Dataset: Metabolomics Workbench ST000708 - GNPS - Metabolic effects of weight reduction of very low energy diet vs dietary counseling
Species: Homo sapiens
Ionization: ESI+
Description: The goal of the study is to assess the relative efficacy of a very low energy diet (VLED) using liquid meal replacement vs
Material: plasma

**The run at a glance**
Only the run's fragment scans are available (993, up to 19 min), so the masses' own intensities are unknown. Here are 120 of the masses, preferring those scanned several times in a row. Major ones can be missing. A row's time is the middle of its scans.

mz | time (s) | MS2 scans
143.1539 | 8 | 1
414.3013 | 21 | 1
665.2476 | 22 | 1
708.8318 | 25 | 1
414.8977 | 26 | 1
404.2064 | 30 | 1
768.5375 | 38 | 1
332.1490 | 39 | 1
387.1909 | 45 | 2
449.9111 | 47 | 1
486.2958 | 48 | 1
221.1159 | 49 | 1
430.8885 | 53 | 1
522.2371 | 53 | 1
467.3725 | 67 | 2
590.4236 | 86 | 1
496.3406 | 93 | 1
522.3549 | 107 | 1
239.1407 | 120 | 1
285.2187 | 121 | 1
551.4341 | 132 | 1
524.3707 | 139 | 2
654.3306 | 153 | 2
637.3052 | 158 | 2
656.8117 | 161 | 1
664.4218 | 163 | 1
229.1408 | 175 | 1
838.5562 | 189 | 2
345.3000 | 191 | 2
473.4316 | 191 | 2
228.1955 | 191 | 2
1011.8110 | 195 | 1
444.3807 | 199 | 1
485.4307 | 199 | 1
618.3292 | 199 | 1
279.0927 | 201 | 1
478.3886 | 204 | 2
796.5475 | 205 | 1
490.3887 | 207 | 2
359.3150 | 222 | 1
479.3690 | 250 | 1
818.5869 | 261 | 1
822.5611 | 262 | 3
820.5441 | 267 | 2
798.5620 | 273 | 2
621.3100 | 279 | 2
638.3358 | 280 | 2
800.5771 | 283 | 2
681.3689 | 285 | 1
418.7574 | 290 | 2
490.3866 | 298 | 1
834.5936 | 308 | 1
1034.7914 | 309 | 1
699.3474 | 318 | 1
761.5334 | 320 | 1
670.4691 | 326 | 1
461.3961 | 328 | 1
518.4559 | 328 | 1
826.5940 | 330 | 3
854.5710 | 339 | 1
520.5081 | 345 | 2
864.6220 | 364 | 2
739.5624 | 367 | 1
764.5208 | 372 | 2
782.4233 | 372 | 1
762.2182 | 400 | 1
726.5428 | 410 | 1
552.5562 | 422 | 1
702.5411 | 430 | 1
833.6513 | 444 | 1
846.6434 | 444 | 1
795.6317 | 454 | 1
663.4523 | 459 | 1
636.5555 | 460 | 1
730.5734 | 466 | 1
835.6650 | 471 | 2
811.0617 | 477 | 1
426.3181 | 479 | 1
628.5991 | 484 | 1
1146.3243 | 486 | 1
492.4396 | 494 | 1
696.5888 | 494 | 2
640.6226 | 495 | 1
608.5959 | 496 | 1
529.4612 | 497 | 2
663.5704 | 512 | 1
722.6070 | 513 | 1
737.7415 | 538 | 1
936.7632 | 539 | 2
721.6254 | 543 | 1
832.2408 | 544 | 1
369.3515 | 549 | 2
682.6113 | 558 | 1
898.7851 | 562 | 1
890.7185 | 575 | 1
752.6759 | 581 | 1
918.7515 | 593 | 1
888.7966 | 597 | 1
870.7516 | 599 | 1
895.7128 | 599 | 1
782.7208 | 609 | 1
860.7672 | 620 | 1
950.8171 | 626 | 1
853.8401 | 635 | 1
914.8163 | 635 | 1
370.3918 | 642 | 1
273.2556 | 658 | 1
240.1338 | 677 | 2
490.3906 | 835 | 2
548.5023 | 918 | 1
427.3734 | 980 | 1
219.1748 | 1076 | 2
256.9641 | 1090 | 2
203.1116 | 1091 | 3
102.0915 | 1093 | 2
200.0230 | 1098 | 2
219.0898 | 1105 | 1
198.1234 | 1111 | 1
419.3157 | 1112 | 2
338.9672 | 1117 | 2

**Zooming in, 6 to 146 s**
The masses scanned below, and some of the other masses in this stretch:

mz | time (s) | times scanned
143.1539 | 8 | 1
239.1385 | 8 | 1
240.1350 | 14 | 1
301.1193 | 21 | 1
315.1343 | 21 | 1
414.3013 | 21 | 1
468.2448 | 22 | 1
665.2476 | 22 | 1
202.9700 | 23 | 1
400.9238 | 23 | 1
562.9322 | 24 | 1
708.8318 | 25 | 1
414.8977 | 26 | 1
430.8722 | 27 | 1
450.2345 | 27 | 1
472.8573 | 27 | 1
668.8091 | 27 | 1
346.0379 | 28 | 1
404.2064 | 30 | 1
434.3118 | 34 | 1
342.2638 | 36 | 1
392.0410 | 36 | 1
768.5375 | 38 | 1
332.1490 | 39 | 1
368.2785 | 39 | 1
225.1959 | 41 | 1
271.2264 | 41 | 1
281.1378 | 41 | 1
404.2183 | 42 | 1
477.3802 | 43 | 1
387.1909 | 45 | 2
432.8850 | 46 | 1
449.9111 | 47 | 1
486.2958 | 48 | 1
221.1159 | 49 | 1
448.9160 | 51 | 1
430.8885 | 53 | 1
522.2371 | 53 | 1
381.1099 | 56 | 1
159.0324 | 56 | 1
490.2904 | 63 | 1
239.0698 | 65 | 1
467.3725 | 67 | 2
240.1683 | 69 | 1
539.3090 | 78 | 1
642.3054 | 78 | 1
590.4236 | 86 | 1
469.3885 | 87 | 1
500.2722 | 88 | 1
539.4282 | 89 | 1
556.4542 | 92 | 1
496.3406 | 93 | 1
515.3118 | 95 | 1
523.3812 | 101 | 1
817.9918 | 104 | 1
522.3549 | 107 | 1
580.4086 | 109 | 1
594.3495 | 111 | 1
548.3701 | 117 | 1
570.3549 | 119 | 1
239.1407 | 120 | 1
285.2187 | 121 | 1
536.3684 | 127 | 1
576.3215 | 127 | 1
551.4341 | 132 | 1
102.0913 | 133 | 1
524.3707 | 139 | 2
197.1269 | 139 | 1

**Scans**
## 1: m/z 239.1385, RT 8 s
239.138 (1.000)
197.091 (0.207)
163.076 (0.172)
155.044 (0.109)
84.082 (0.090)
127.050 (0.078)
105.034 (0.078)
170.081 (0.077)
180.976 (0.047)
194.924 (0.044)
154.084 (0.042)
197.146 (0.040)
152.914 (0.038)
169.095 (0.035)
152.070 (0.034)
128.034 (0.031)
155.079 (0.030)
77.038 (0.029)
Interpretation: Tentative composition C12H19N2O3+.

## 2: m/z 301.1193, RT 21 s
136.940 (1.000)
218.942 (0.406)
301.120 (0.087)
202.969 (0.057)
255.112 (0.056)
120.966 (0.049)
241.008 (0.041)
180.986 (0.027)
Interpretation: Tentative composition C16H17N2O4+. A better scan would help confirm this. Some main peaks are unassigned, so the spectrum may be mixed.

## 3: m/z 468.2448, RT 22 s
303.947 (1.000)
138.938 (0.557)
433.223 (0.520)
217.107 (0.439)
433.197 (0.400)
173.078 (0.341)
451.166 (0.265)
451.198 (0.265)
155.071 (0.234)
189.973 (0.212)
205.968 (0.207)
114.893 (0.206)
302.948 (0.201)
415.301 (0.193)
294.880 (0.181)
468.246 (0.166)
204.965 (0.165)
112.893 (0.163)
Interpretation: Tentative composition C20H38NO11+. A better scan would help confirm this.

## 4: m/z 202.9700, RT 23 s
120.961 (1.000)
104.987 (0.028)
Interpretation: Likely salt cluster ion: C2H6O6PNa2+. Estimated probability 0.97.

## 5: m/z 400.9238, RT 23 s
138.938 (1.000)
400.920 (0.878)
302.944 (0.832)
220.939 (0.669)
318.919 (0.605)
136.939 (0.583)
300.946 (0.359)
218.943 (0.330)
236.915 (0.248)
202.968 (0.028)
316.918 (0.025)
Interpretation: Likely inorganic or metal-containing ion. Estimated probability 0.80.

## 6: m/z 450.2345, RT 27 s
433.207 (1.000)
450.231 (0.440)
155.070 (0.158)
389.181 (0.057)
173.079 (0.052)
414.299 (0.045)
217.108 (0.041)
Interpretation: Likely 1,4,7,14,17,20-hexaoxacyclohexacosane-8,13,21,26-tetrone, O=C1CCCCC(=O)OCCOCCOC(=O)CCCCC(=O)OCCOCCO1 (C20H32O10, [M+NH4]+). Estimated probability 0.74. Likely class: Carboxylic acids and derivatives.
Peaks: 450.231 C20H36NO10+ (precursor); 433.207 C20H33O10+ (loss of NH3); 389.181 C18H29O9+ (loss of C2H7NO); 173.079 C8H13O4+; 155.070 C8H11O3+
Chance of each structure for C20H32O10 [M+NH4]+: 1,4,7,14,17,20-hexaoxacyclohexacosane-8,13,21,26-tetrone, O=C1CCCCC(=O)OCCOCCOC(=O)CCCCC(=O)OCCOCCO1, p=74%; none of these, p=26%

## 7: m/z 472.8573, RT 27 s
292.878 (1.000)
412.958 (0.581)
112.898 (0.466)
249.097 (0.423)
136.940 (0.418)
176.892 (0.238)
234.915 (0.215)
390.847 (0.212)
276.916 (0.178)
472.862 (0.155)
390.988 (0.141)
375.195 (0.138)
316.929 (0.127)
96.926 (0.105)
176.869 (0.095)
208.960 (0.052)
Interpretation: Likely inorganic or metal-containing ion. Estimated probability 0.65.

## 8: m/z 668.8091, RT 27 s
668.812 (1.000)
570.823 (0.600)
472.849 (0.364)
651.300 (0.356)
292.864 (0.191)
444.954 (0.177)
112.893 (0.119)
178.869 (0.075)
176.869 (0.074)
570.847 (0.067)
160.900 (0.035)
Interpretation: Likely inorganic or metal-containing ion. Estimated probability 0.65.

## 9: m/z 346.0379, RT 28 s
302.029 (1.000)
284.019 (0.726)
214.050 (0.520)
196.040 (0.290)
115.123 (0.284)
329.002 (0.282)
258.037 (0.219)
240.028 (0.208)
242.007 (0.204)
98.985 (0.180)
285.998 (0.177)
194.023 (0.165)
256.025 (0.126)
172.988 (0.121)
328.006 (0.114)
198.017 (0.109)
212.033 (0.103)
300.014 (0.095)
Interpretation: Fragments with one fitting formula: 115.123 C6H15N2+. Formula: undetermined. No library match.

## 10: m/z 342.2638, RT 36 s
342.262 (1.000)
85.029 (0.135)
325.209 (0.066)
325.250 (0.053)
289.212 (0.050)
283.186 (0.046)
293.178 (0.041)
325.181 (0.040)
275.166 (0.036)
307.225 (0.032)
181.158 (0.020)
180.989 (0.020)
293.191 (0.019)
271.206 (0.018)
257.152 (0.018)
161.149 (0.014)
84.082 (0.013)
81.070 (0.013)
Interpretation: Tentative composition C19H36NO4+.

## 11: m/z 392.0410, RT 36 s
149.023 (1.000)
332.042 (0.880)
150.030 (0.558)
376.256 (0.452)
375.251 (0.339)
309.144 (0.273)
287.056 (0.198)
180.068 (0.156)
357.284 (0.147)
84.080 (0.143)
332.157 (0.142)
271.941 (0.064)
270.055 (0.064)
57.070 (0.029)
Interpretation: Formula: undetermined. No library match.

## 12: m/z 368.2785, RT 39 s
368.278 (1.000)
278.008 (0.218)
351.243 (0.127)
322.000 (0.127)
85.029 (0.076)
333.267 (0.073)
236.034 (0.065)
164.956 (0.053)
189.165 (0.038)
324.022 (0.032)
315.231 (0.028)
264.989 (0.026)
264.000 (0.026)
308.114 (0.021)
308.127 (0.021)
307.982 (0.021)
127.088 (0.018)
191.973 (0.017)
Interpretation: Tentative composition C21H38NO4+. A better scan would help confirm this.

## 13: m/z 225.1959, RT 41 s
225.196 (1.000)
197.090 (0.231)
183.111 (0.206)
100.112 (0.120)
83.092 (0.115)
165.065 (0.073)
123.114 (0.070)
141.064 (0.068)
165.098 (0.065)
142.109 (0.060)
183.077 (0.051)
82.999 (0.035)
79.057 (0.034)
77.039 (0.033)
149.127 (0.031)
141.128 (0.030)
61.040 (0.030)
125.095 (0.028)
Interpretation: Tentative composition C13H25N2O+.

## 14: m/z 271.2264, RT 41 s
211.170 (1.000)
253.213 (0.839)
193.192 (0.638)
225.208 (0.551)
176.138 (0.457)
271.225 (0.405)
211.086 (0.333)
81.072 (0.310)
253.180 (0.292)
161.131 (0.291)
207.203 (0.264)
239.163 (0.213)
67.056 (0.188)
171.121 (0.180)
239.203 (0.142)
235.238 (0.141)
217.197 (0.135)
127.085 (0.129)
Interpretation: Tentative composition C16H31O3+.

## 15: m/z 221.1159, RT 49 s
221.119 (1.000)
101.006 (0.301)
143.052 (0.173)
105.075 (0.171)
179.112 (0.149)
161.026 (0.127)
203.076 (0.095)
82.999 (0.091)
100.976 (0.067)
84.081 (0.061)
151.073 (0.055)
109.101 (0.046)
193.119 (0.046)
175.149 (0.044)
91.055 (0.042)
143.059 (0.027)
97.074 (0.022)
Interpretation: Fragments with one fitting formula: 109.101 C8H13+, 91.055 C7H7+, 84.081 C5H10N+. Often a marker: 84.081 (lysine or pipecolate immonium); isomers are possible. Formula: undetermined. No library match.

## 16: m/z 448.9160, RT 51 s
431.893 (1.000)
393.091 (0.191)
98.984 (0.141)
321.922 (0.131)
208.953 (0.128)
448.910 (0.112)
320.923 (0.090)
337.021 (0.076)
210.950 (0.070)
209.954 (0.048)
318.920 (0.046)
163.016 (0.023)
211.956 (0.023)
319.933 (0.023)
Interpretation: Likely inorganic or metal-containing ion. Estimated probability 0.65.

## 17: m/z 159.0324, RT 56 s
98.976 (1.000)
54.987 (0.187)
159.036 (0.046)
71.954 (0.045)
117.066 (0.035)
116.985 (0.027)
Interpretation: Likely inorganic or metal-containing ion. Estimated probability 0.80.

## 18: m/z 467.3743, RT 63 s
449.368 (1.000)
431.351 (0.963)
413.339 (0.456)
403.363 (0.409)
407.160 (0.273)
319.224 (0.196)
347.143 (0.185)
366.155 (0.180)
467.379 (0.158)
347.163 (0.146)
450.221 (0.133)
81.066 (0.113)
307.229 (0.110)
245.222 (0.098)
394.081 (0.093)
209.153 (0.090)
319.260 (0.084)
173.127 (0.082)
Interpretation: Tentative composition C28H51O5+. A better scan would help confirm this.

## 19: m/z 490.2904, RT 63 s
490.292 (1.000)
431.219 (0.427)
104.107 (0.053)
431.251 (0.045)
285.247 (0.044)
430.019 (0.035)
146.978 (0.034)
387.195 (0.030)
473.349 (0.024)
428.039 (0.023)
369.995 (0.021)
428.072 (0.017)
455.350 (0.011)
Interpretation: Tentative composition C22H46NNaO7P+. This ion alone may not settle the call.

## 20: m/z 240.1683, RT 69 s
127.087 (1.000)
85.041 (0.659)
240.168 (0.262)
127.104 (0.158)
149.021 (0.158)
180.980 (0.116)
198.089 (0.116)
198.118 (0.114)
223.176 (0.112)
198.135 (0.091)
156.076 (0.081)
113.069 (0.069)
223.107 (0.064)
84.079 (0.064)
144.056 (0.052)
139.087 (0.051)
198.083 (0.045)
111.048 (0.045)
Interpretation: Fragments with one fitting formula: 156.076 C6H10N3O2+. Formula: undetermined. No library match.

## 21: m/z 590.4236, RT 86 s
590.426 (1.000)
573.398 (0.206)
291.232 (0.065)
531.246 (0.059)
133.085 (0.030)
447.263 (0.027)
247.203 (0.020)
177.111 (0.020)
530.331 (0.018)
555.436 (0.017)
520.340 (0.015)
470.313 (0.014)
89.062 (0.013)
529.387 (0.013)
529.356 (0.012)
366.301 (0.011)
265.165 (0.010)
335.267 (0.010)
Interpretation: [M+NH4]+ of C31H56O9; best candidate, uncertain: CCCCCCCCCc1ccc(OCCOCCOCCOCCOCCOCCOCCOCCO)cc1. A better scan would help confirm this. Estimated probability 0.55.
Peaks: 590.426 C31H60NO9+ (precursor); 573.398 C31H57O9+ (loss of NH3); 366.301 C22H40NO3+; 291.232 C19H31O2+; 265.165 C12H25O6+
Chance of each structure for C31H56O9 [M+NH4]+: CCCCCCCCCc1ccc(OCCOCCOCCOCCOCCOCCOCCOCCO)cc1, p=55%; CCCCC(CCCC)c1ccc(OCCOCCOCCOCCOCCOCCOCCOCCO)cc1, p=3%; none of these, p=42%

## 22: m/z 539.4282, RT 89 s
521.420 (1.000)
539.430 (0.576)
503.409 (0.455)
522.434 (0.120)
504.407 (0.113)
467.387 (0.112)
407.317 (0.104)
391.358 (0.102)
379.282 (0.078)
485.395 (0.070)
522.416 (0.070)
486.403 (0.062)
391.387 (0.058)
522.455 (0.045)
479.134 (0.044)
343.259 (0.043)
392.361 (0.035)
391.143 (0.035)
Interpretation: Tentative composition C32H59O6+. Estimated probability 0.77.
Peaks: 539.430 C32H59O6+ (precursor); 521.420 C32H57O5+ (loss of H2O); 503.409 C32H55O4+ (loss of 2 H2O); 485.395 C32H53O3+ (loss of 3 H2O); 467.387 C32H51O2+; 391.358 C26H47O2+ (loss of C6H12O4); 379.282 C23H39O4+ (loss of C9H20O2)
Chance of each structure for C32H58O6 [M+H]+: 13,20-dioxodotriacontanedioic acid, O=C(O)CCCCCCCCCCCC(=O)CCCCCCC(=O)CCCCCCCCCCCC(=O)O, p=10%; none of these, p=90%

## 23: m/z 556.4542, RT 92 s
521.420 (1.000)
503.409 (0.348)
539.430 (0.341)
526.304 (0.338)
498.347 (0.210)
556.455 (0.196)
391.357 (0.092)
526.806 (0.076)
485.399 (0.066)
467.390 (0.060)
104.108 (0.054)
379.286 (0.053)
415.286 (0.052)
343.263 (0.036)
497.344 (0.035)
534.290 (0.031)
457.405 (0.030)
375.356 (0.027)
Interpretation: Tentative composition C32H62NO6+. Estimated probability 0.59.
Peaks: 556.455 C32H62NO6+ (precursor); 539.430 C32H59O6+ (loss of NH3); 521.420 C32H57O5+ (loss of H2O + NH3); 503.409 C32H55O4+ (loss of 2 H2O + NH3); 485.399 C32H53O3+; 391.357 C26H47O2+ (loss of C6H15NO4)
Chance of each structure for C32H58O6 [M+NH4]+: 13,20-dioxodotriacontanedioic acid, O=C(O)CCCCCCCCCCCC(=O)CCCCCCC(=O)CCCCCCCCCCCC(=O)O, p=34%; none of these, p=66%

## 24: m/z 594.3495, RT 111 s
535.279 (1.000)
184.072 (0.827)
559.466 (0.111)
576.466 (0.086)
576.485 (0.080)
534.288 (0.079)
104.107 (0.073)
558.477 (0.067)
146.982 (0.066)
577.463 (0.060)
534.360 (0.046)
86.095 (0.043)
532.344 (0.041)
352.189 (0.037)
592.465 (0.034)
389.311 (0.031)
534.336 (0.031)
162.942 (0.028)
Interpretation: Likely the lipid LPC 22:4 (C30H54NO7P, [M+Na]+). Estimated probability 0.87.
Peaks: 535.279 C27H45NaO7P+ (loss of C3H9N); 146.982 C2H5NaO4P+; 104.107 C5H14NO+

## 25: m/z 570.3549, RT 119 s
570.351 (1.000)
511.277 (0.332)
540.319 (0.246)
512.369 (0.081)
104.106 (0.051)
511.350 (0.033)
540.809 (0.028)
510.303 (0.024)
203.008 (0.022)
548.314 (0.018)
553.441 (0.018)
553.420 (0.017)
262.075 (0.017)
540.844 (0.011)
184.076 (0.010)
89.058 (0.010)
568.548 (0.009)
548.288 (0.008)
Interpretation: Tentative composition C28H54NNaO7P+. Estimated probability 0.61. Likely class: Glycerophospholipids.
Peaks: 570.351 C28H54NNaO7P+ (precursor); 511.350 C27H53NaO5P+ (loss of CHNO2); 511.277 C25H45NaO7P+ (loss of C3H9N); 203.008 C5H9NaO5P+; 104.106 C5H14NO+

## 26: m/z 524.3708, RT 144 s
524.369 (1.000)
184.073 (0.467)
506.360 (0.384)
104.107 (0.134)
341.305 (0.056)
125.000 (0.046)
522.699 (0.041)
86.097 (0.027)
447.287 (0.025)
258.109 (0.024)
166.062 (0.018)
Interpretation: LPC 18:0, C26H54NO7P, [M+H]+; lysophosphatidylcholine by its class-specific fragments.
Peaks: 524.369 C26H55NO7P+ (precursor); 506.360 C26H53NO6P+ (loss of H2O); 447.287 C23H44O6P+; 341.305 C21H41O3+ (loss of C5H14NO4P); 258.109 C8H21NO6P+; 184.073 C5H15NO4P+; 125.000 C2H6O4P+; 104.107 C5H14NO+

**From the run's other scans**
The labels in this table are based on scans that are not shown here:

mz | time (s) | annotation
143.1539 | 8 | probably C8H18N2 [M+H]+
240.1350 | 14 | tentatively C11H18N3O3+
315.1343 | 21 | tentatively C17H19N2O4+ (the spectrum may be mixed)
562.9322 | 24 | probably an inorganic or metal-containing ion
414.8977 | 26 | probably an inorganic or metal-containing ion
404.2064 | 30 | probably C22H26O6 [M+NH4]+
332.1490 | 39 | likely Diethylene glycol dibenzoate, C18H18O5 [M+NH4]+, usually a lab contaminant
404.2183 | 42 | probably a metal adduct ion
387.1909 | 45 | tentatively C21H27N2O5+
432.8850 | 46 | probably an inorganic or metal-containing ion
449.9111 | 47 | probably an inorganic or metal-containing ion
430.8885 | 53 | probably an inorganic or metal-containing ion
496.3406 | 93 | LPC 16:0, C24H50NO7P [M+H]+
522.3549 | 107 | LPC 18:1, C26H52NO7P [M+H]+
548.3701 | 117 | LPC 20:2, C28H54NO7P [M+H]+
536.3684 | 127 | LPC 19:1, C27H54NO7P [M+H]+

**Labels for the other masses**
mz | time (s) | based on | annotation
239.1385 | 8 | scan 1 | tentatively C12H19N2O3+
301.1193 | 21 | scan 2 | tentatively C16H17N2O4+ (the spectrum may be mixed)
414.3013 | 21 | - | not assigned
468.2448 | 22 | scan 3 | tentatively C20H38NO11+
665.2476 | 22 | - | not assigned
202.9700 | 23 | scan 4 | probably a salt cluster ion
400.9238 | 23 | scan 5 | probably an inorganic or metal-containing ion
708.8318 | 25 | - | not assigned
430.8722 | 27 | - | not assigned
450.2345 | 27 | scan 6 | likely 1,4,7,14,17,20-hexaoxacyclohexacosane-8,13,21,26-tetrone, C20H32O10 [M+NH4]+, usually a lab contaminant
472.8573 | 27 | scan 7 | probably an inorganic or metal-containing ion
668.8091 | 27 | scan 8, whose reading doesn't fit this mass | not assigned
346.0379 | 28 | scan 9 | not assigned
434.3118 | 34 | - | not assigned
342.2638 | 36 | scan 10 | tentatively C19H36NO4+
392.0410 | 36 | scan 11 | not assigned
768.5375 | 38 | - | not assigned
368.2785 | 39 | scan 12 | tentatively C21H38NO4+
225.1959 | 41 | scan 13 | tentatively C13H25N2O+
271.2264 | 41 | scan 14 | tentatively C16H31O3+
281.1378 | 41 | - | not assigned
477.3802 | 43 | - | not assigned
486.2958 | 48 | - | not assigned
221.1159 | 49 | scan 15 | not assigned
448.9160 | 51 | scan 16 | probably an inorganic or metal-containing ion
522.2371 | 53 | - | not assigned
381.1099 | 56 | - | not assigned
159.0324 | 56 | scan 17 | probably an inorganic or metal-containing ion
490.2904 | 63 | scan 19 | tentatively C22H46NNaO7P+
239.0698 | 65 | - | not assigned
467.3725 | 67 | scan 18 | tentatively C28H51O5+
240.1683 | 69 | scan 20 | not assigned
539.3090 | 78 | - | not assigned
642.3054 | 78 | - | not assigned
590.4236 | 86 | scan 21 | tentatively CCCCCCCCCc1ccc(OCCOCCOCCOCCOCCOCCOCCOCCO)cc1, C31H56O9 [M+NH4]+, usually a lab contaminant
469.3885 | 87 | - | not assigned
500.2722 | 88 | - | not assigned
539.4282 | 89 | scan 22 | tentatively C32H59O6+
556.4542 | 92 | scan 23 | tentatively C32H62NO6+
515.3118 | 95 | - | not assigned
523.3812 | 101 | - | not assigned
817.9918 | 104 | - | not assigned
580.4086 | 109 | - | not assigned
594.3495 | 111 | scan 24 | likely LPC 22:4, C30H54NO7P [M+Na]+
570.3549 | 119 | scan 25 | tentatively C28H54NNaO7P+
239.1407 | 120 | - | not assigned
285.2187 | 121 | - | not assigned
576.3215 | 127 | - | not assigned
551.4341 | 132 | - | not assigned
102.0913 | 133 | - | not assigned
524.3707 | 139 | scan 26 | LPC 18:0, C26H54NO7P [M+H]+
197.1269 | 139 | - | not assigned